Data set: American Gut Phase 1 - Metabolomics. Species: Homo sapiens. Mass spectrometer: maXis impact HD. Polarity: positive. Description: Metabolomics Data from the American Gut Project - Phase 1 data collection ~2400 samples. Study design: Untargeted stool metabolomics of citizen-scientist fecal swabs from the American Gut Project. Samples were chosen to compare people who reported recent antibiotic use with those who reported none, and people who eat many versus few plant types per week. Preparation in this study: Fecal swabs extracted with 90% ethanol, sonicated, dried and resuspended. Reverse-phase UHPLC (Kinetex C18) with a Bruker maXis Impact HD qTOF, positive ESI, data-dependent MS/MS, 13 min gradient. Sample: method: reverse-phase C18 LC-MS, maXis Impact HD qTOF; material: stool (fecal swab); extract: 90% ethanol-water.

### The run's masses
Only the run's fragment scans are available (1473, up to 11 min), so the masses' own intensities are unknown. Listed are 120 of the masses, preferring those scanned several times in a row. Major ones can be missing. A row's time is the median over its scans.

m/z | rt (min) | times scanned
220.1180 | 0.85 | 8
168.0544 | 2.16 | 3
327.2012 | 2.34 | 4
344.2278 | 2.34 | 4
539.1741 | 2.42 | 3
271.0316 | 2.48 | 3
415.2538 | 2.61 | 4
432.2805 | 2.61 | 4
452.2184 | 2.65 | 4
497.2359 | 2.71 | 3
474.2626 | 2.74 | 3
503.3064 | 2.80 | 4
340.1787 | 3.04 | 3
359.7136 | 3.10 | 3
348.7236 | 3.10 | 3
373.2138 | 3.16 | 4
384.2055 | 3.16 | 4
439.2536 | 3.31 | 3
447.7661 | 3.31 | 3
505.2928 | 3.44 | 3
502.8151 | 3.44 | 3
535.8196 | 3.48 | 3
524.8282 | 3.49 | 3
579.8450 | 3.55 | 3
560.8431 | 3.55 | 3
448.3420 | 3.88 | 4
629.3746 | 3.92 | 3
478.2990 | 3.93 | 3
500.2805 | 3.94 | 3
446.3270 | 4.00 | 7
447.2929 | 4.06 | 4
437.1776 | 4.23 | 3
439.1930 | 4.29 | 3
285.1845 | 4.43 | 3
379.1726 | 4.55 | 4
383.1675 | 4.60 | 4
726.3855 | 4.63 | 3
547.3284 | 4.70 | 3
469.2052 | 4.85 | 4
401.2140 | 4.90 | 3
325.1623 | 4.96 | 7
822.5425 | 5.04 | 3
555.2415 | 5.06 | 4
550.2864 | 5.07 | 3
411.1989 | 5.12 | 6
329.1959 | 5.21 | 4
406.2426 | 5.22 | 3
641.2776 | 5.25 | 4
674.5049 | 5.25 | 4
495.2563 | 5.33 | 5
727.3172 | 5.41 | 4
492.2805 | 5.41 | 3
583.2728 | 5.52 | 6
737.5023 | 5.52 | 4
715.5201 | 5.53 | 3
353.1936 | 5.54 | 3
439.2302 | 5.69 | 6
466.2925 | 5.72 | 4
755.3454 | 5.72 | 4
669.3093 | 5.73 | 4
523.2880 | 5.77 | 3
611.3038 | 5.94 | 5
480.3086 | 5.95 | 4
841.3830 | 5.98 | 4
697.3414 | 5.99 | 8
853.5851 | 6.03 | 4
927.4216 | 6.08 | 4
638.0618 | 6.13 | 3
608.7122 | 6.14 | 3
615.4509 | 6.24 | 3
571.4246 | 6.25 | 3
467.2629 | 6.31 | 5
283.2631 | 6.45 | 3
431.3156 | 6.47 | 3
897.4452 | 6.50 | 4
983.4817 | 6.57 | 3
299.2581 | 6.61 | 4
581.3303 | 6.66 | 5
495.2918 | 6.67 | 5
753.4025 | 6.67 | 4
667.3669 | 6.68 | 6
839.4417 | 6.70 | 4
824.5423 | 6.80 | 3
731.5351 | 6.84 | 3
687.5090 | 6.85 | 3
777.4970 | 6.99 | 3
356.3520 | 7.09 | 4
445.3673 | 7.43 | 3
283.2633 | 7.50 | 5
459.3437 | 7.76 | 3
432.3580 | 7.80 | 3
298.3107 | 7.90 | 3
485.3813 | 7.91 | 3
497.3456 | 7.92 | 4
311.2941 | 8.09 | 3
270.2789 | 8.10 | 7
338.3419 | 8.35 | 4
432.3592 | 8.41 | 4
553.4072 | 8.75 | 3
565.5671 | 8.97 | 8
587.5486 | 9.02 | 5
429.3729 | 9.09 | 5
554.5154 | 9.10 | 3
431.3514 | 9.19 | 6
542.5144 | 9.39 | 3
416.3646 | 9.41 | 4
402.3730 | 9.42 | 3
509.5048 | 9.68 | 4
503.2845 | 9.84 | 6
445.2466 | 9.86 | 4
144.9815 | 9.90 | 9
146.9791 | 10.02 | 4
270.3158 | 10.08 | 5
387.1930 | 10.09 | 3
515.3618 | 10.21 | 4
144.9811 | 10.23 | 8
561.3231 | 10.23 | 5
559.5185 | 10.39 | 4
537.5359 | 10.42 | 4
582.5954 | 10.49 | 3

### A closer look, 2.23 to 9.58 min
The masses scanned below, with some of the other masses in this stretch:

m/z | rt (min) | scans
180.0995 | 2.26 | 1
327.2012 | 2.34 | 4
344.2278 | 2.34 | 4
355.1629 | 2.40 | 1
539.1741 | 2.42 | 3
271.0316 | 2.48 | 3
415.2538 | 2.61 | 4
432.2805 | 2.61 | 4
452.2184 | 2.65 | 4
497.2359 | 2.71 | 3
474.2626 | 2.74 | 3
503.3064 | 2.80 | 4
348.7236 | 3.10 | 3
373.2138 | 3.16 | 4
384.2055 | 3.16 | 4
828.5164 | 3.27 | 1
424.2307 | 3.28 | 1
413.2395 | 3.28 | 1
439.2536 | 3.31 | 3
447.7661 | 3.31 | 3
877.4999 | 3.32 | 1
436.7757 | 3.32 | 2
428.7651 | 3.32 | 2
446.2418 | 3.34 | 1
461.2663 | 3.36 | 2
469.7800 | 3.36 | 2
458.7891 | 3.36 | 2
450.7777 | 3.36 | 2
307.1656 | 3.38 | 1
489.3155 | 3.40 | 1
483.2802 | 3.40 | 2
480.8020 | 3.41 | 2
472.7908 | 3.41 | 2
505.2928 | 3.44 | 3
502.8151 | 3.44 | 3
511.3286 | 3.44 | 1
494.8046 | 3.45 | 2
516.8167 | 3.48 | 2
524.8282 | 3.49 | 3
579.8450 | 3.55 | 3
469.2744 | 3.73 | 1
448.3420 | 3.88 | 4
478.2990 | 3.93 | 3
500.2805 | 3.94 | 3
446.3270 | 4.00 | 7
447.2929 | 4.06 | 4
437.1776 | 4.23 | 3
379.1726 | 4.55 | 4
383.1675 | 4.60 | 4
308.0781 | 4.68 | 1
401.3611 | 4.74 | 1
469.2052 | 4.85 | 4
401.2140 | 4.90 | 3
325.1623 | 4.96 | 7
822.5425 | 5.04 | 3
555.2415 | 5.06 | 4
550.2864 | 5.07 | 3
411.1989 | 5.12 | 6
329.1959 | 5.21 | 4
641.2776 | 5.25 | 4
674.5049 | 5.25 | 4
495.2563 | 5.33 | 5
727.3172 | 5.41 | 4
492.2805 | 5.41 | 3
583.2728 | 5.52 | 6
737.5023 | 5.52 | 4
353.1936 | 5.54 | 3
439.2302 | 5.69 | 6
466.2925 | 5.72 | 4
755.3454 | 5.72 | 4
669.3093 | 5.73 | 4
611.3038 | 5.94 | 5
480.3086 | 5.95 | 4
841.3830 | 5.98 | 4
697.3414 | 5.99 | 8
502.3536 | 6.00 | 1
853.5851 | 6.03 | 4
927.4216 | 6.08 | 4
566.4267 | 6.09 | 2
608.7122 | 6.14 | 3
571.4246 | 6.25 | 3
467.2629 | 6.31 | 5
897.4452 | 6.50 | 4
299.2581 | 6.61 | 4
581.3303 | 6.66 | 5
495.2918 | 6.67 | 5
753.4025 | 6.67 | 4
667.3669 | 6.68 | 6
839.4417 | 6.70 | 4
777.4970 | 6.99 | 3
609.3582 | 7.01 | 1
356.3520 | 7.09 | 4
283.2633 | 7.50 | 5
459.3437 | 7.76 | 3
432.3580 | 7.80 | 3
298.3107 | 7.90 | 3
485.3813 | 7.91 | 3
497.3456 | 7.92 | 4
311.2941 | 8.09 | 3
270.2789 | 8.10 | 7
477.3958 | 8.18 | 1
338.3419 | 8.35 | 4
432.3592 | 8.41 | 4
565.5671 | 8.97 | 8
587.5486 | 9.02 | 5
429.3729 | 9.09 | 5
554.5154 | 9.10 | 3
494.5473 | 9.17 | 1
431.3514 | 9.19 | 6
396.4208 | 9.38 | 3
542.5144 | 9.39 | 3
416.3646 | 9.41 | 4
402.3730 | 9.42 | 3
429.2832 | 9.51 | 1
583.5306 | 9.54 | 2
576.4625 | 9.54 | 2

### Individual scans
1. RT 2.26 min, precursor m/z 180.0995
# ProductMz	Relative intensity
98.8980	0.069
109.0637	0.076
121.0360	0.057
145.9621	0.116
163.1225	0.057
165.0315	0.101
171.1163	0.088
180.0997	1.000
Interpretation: Best ion formula, uncertain: C8H15NNaO2+. This scan alone may not settle the call.

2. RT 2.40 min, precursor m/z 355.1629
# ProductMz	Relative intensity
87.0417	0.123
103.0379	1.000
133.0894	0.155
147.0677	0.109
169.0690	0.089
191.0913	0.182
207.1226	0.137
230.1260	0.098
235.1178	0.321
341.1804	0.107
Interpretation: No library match. Formula: undetermined. By mass alone: 103.0379 C4H7O3+.

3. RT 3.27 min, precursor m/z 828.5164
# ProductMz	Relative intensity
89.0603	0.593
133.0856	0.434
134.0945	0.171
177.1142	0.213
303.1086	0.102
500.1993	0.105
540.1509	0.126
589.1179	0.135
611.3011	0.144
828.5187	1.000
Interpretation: Best ion formula, uncertain: C36H78NO19+.

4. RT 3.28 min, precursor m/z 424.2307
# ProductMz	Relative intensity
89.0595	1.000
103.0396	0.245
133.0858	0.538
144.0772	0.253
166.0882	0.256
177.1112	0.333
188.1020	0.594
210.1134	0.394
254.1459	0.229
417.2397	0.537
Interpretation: Best ion formula, uncertain: C22H34NO7+. This scan alone may not settle the call.

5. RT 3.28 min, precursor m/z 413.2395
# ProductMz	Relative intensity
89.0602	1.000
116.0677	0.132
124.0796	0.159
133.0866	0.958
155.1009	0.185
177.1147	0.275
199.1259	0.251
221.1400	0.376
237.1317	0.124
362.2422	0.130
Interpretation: Likely magnesium adduct ion: MgC15H39N3O6S+. Confidence 0.61.

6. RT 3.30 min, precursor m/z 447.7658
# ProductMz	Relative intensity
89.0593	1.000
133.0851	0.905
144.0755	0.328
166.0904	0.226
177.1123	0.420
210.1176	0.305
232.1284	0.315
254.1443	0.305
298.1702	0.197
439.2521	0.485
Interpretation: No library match. Formula: undetermined. By mass alone: 144.0755 C5H10N3O2+, 89.0593 C4H9O2+. Possible markers: 89.0593 (polyethylene glycol unit).

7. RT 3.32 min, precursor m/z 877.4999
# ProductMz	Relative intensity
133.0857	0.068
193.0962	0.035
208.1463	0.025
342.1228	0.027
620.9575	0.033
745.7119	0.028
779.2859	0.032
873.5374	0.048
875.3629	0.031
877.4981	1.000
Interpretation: Best ion formula, uncertain: C38H78NaO20+. This ion alone may not settle the call.

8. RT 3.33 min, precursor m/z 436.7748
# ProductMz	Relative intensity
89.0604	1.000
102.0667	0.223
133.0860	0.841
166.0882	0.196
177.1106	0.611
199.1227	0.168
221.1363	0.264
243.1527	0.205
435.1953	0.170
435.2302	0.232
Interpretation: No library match. Formula: undetermined. By mass alone: 133.0860 C6H13O3+, 89.0604 C4H9O2+. Possible markers: 133.0860 (polyethylene glycol unit), 89.0604 (polyethylene glycol unit).

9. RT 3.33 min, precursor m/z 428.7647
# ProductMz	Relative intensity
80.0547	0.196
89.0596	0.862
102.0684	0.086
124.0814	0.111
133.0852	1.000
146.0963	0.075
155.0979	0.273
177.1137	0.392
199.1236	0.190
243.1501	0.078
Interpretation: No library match. Formula: undetermined. By mass alone: 146.0963 C10H12N+, 89.0596 C4H9O2+. Possible markers: 89.0596 (polyethylene glycol unit).

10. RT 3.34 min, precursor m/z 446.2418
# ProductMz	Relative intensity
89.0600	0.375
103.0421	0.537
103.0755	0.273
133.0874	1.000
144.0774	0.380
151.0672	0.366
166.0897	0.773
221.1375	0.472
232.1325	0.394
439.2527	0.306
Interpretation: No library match. Formula: undetermined. By mass alone: 103.0755 C5H11O2+, 89.0600 C4H9O2+. Possible markers: 89.0600 (polyethylene glycol unit).

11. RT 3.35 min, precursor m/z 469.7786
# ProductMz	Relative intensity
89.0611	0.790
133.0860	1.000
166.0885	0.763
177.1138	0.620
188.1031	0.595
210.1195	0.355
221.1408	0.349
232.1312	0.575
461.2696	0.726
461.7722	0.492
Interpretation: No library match. Formula: undetermined. By mass alone: 133.0860 C6H13O3+. Possible markers: 133.0860 (polyethylene glycol unit).

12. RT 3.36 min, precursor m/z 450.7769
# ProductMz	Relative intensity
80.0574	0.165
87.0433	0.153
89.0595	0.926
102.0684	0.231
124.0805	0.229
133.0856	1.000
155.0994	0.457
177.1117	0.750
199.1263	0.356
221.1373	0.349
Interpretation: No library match. Formula: undetermined. By mass alone: 89.0595 C4H9O2+, 87.0433 C4H7O2+. Possible markers: 89.0595 (polyethylene glycol unit).

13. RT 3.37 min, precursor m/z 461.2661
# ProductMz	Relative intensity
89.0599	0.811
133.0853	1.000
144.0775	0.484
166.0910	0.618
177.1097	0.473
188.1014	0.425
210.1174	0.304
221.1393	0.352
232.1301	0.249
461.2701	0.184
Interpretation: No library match. Formula: undetermined. By mass alone: 89.0599 C4H9O2+. Possible markers: 89.0599 (polyethylene glycol unit).

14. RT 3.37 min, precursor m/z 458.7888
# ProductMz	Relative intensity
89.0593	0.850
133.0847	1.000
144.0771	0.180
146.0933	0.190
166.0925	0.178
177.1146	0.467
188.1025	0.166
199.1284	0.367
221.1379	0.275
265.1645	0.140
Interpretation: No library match. Formula: undetermined. By mass alone: 89.0593 C4H9O2+. Possible markers: 89.0593 (polyethylene glycol unit).

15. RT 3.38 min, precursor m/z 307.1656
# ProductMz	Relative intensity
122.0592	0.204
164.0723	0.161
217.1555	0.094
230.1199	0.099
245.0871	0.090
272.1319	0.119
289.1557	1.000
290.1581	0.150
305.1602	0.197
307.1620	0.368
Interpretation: Best ion formula, uncertain: C16H23N2O4+. Confidence 0.58.
Peaks: 122.0592 C7H8NO+ | 289.1557 C16H21N2O3+

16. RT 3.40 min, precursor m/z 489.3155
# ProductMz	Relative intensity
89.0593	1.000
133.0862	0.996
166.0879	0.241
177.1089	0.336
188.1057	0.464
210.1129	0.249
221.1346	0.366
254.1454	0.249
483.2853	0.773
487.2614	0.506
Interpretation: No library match. Formula: undetermined. By mass alone: 133.0862 C6H13O3+, 89.0593 C4H9O2+. Possible markers: 133.0862 (polyethylene glycol unit), 89.0593 (polyethylene glycol unit).

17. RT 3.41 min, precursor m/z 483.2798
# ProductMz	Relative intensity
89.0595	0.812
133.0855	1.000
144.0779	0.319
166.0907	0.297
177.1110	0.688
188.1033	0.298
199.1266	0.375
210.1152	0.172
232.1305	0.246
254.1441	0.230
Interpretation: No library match. Formula: undetermined. By mass alone: 89.0595 C4H9O2+. Possible markers: 89.0595 (polyethylene glycol unit).

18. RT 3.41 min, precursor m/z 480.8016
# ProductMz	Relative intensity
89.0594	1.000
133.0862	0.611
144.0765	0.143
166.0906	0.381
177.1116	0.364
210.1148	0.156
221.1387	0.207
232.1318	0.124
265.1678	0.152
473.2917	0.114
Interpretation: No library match. Formula: undetermined. By mass alone: 133.0862 C6H13O3+, 89.0594 C4H9O2+. Possible markers: 133.0862 (polyethylene glycol unit), 89.0594 (polyethylene glycol unit).

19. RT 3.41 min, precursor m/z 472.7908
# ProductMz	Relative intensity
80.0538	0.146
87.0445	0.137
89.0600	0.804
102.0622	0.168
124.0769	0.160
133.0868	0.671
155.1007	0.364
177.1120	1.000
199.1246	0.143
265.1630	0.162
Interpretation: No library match. Formula: undetermined. By mass alone: 89.0600 C4H9O2+, 87.0445 C4H7O2+. Possible markers: 89.0600 (polyethylene glycol unit).

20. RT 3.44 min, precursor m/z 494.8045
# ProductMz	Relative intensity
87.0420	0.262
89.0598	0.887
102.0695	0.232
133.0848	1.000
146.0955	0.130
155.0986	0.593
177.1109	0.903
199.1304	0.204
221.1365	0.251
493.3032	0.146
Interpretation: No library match. Formula: undetermined. By mass alone: 146.0955 C10H12N+, 89.0598 C4H9O2+. Possible markers: 89.0598 (polyethylene glycol unit).

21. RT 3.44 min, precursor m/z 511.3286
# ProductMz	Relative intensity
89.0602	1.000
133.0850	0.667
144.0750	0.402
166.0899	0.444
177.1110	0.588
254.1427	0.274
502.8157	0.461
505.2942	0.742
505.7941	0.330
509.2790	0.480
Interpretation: Best ion formula, uncertain: C28H47O8+. This scan alone may not settle the call. Much of the strong signal is not assigned to this ion.

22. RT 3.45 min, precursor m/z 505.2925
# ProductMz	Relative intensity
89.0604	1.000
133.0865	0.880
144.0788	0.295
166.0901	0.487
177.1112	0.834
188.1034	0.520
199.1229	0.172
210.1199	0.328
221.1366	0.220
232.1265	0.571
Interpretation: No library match. Formula: undetermined. By mass alone: 133.0865 C6H13O3+, 89.0604 C4H9O2+. Possible markers: 133.0865 (polyethylene glycol unit), 89.0604 (polyethylene glycol unit).

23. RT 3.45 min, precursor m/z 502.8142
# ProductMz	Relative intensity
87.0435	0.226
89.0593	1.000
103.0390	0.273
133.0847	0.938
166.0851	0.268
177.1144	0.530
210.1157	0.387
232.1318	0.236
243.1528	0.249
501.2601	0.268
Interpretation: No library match. Formula: undetermined. By mass alone: 103.0390 C4H7O3+, 89.0593 C4H9O2+, 87.0435 C4H7O2+. Possible markers: 89.0593 (polyethylene glycol unit).

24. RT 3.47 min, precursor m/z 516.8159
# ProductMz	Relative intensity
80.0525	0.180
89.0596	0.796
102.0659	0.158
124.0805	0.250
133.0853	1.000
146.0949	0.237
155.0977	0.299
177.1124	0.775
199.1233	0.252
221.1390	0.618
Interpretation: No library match. Formula: undetermined. By mass alone: 89.0596 C4H9O2+. Possible markers: 89.0596 (polyethylene glycol unit).

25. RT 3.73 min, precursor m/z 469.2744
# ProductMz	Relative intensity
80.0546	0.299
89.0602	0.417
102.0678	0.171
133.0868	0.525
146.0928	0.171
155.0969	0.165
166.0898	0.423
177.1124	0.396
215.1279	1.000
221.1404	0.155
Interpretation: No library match. Formula: undetermined. By mass alone: 89.0602 C4H9O2+. Possible markers: 89.0602 (polyethylene glycol unit).

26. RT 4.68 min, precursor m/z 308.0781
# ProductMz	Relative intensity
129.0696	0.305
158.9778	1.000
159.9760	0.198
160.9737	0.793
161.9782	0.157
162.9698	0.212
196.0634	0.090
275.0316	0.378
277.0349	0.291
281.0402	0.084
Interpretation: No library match. Formula: undetermined. Losses from the precursor: CH5N to 277.0349. By mass alone: 129.0696 C10H9+.

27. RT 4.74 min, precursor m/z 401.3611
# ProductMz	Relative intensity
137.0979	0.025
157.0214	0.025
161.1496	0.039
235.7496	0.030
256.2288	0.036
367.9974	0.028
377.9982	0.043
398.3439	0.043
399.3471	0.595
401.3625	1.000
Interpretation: Best ion formula, uncertain: C27H46NO+. The selected precursor is its M+1 isotope peak.

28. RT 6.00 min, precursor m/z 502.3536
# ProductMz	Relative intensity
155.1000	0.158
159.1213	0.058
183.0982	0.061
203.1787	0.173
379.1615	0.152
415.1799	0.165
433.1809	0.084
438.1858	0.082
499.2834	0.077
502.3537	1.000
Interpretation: Best ion formula, uncertain: C30H48NO5+. This scan alone may not settle the call.

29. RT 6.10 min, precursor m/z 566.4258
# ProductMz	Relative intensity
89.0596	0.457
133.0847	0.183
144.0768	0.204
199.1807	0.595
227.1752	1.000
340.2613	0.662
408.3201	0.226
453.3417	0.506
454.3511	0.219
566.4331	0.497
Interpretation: Best ion formula, uncertain: C30H56N5O5+. Confidence 0.58.
Peaks: 144.0768 C5H10N3O2+ | 199.1807 C11H23N2O+ | 227.1752 C12H23N2O2+ | 408.3201 C23H42N3O3+ | 453.3417 C24H45N4O4+ | 566.4331 C30H56N5O5+ precursor
Chance of each structure for C30H55N5O5 [M+H]+: CC(C)CC1NC(=O)C(CC(C)C)NC(=O)C(CC(C)C)NC(=O)C(CC(C)C)NC(=O)C(CC(C)C)NC1=O, p=0.20 | Clavatustide C, CCC(C)C1NC(=O)C(CC(C)C)NC(=O)C(CC(C)C)NC(=O)C(CC(C)C)NC(=O)C(C(C)CC)NC1=O, p=0.10 | Viscumamide, CCC(C)C1NC(=O)C(CC(C)C)NC(=O)C(C(C)CC)NC(=O)C(CC(C)C)NC(=O)C(CC(C)C)NC1=O, p=0.09 | Cyclo-(L-Ile-Leu-Leu-Leu-Leu), CCC(C)C1NC(=O)C(CC(C)C)NC(=O)C(CC(C)C)NC(=O)C(CC(C)C)NC(=O)C(CC(C)C)NC1=O, p=0.07 | none of these, p=0.54

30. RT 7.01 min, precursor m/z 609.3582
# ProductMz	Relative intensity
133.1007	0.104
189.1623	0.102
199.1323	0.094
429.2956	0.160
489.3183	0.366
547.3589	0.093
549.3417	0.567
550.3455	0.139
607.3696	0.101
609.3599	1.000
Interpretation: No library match. Formula: undetermined. Losses from the precursor: C6H12O6 to 429.2956. By mass alone: 133.1007 C10H13+.

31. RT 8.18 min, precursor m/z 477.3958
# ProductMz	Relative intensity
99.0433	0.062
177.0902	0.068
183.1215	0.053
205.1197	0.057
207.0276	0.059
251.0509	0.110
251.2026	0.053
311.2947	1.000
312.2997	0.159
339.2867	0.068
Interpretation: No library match. Ranked ion formulas (unconfirmed): C30H53O4+, score 0.22.

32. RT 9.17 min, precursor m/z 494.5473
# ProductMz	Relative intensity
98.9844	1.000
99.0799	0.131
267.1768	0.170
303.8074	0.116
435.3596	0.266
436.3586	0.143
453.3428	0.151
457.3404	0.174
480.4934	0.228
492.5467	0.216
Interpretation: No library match. Formula: undetermined.

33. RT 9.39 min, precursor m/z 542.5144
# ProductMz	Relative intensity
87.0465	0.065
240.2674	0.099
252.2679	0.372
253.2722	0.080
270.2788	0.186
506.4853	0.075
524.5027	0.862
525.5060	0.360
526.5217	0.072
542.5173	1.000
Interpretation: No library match. Formula: undetermined. Losses from the precursor: H2O to 524.5027.

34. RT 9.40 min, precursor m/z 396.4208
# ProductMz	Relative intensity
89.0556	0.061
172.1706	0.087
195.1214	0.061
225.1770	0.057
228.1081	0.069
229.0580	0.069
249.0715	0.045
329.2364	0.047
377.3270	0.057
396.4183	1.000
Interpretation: Best ion formula, uncertain: C26H54NO+. This scan alone may not settle the call.

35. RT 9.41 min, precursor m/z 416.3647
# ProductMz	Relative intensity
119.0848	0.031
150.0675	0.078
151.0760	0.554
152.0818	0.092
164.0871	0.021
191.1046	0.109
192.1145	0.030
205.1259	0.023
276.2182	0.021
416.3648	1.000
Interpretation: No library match. Ranked ion formulas (unconfirmed): C24H51NO2P+, score 0.12. By mass alone: 151.0760 C9H11O2+, 119.0848 C9H11+.

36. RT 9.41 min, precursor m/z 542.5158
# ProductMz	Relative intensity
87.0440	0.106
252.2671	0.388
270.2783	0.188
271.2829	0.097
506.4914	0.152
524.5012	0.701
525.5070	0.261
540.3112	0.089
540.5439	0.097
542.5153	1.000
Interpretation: Likely the lipid Cer 33:0;O3 (C33H67NO4, [M+H]+). Confidence 0.75.
Peaks: 87.0440 C4H7O2+ | 252.2671 C17H34N+ | 270.2783 C17H36NO+ | 506.4914 C33H64NO2+ | 524.5012 C33H66NO3+ | 542.5153 C33H68NO4+ precursor

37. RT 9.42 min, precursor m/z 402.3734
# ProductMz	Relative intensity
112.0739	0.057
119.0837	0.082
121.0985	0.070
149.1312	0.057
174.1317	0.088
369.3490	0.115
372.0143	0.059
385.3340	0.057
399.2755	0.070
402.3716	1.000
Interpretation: Best ion formula, uncertain: C27H48NO+.

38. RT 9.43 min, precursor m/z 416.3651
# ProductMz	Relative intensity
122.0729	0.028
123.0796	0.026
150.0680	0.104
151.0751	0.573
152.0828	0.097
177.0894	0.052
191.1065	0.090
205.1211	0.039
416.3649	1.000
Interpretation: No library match. Ranked ion formulas (unconfirmed): C24H51NO2P+, score 0.12.

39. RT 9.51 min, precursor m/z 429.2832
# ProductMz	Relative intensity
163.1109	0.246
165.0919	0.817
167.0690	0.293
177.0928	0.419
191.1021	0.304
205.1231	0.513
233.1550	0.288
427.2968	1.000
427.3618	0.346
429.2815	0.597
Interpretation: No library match. Formula: undetermined.

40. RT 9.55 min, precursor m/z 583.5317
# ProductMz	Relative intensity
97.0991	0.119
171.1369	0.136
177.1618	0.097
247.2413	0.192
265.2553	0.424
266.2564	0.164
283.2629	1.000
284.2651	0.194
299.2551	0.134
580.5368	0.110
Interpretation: Composition C36H71O5+; not identified further. This scan alone may not settle the call. Confidence 0.96.
Peaks: 171.1369 C10H19O2+ | 247.2413 C18H31+ | 283.2629 C18H35O2+

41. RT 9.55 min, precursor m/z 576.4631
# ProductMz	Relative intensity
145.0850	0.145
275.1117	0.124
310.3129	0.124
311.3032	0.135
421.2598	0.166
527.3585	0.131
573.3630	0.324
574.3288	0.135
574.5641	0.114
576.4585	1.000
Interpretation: Best ion formula, uncertain: C33H63NNaO5+. This ion alone may not settle the call.

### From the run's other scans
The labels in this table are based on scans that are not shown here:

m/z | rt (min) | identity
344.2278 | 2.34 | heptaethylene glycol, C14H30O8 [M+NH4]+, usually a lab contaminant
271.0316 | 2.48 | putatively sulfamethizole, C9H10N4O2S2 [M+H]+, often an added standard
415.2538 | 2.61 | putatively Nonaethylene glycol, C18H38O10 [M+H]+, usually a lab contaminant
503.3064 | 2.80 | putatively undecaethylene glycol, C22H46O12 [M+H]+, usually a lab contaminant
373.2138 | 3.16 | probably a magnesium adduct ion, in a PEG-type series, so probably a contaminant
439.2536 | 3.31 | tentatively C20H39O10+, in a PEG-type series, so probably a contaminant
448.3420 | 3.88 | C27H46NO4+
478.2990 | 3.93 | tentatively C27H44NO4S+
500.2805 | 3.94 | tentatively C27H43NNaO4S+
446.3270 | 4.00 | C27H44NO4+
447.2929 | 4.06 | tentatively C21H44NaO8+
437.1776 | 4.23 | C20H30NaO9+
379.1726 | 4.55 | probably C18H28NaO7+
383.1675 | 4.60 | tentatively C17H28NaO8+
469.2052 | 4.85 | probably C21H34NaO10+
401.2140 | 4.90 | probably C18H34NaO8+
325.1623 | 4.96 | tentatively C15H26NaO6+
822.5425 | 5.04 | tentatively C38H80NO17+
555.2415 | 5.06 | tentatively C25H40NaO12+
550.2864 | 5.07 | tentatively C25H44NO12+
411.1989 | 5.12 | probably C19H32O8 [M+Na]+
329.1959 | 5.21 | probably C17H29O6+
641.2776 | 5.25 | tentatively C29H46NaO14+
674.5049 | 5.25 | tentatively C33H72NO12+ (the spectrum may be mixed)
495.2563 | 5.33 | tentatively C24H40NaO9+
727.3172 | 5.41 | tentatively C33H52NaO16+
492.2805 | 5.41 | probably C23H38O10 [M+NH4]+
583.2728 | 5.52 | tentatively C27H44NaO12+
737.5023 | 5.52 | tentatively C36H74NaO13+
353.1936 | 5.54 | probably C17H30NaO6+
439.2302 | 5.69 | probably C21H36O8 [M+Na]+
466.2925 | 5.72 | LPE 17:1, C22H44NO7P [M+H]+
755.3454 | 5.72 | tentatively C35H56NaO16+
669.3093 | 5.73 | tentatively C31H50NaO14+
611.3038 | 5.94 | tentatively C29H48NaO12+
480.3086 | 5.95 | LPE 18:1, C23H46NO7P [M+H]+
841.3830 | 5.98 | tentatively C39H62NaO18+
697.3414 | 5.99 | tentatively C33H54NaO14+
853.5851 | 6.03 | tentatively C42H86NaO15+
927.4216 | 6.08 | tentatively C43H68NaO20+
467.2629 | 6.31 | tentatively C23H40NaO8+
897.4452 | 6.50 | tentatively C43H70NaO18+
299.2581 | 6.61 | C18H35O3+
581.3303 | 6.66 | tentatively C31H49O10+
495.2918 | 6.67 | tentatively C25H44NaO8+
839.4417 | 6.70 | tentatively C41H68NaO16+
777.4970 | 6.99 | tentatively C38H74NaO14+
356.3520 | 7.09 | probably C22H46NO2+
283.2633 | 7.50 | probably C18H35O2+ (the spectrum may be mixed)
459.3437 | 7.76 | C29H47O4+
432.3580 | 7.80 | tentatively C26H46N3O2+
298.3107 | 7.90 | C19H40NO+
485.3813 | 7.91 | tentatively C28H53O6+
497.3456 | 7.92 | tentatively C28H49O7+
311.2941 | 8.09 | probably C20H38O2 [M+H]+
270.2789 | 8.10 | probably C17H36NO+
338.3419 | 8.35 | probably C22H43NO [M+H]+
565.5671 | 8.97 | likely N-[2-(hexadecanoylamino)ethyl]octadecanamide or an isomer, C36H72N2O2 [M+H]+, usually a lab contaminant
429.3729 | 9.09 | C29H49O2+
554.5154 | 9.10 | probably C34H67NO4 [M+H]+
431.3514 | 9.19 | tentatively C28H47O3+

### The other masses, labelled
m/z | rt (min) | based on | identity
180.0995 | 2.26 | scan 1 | tentatively C8H15NNaO2+
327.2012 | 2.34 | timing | probably [M+H]+ of the molecule that gives 344.2278 (heptaethylene glycol), usually a lab contaminant
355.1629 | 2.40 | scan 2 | unlabelled
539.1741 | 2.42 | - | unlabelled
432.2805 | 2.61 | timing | probably [M+NH4]+ of the molecule that gives 415.2538 (putatively Nonaethylene glycol), usually a lab contaminant
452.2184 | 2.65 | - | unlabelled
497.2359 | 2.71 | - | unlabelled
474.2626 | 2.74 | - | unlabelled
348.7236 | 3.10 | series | likely a PEG-type polymer or detergent, in a series with steps of C2H4O
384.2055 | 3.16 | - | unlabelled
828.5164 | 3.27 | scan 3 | tentatively C36H78NO19+
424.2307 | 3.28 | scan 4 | tentatively C22H34NO7+
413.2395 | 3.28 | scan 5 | probably a magnesium adduct ion
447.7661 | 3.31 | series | likely a PEG-type polymer or detergent, in a series with steps of C2H4O
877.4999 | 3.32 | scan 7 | tentatively C38H78NaO20+
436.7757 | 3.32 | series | likely a PEG-type polymer or detergent, in a series with steps of C2H4O
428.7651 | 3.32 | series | likely a PEG-type polymer or detergent, in a series with steps of C2H4O
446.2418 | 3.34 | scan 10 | unlabelled
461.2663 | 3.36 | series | likely a PEG-type polymer or detergent, in a series with steps of C2H4O
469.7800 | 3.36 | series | likely a PEG-type polymer or detergent, in a series with steps of C2H4O
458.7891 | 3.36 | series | likely a PEG-type polymer or detergent, in a series with steps of C2H4O
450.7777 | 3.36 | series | likely a PEG-type polymer or detergent, in a series with steps of C2H4O
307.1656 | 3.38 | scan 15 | tentatively C16H23N2O4+
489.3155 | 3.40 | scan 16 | unlabelled
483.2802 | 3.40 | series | likely a PEG-type polymer or detergent, in a series with steps of C2H4O
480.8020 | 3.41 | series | likely a PEG-type polymer or detergent, in a series with steps of C2H4O
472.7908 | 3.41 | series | likely a PEG-type polymer or detergent, in a series with steps of C2H4O
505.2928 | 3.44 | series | likely a PEG-type polymer or detergent, in a series with steps of C2H4O
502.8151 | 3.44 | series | likely a PEG-type polymer or detergent, in a series with steps of C2H4O
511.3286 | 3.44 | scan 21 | tentatively C28H47O8+ (the spectrum may be mixed)
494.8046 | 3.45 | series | likely a PEG-type polymer or detergent, in a series with steps of C2H4O
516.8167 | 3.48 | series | likely a PEG-type polymer or detergent, in a series with steps of C2H4O
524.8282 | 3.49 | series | likely a PEG-type polymer or detergent, in a series with steps of C2H4O
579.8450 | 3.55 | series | likely a PEG-type polymer or detergent, in a series with steps of C2H4O
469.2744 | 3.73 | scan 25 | unlabelled
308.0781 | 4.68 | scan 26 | unlabelled
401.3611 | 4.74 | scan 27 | perhaps an isotope peak of C27H46NO+
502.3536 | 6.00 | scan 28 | tentatively C30H48NO5+
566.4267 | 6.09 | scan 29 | tentatively C30H56N5O5+
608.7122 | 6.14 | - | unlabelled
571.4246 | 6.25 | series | likely a PEG-type polymer or detergent, in a series with steps of C2H4O
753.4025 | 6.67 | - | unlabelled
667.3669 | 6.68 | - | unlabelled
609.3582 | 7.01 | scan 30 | unlabelled
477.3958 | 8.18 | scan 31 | unlabelled
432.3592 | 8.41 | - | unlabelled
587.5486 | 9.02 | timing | probably [M+Na]+ of the molecule that gives 565.5671 (likely N-[2-(hexadecanoylamino)ethyl]octadecanamide or an isomer), usually a lab contaminant
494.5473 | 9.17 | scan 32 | unlabelled
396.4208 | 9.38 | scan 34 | tentatively C26H54NO+
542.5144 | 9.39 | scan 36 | likely Cer 33:0;O3, C33H67NO4 [M+H]+
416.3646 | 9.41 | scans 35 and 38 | unlabelled
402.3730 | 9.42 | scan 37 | tentatively C27H48NO+
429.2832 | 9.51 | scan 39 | unlabelled
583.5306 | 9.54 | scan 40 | probably C36H71O5+
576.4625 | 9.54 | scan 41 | tentatively C33H63NNaO5+

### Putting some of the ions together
- At 2.34 min, 2 masses probably come from one molecule, heptaethylene glycol (C14H30O8), usually a lab contaminant: 344.2278 [M+NH4]+ and 327.2012 [M+H]+.
- At 2.61 min, 2 masses probably come from one molecule, putatively Nonaethylene glycol (C18H38O10), usually a lab contaminant: 415.2538 [M+H]+ and 432.2805 [M+NH4]+.
- At 8.97 min, 2 masses probably come from one molecule, likely N-[2-(hexadecanoylamino)ethyl]octadecanamide or an isomer (C36H72N2O2), usually a lab contaminant: 565.5671 [M+H]+ and 587.5486 [M+Na]+.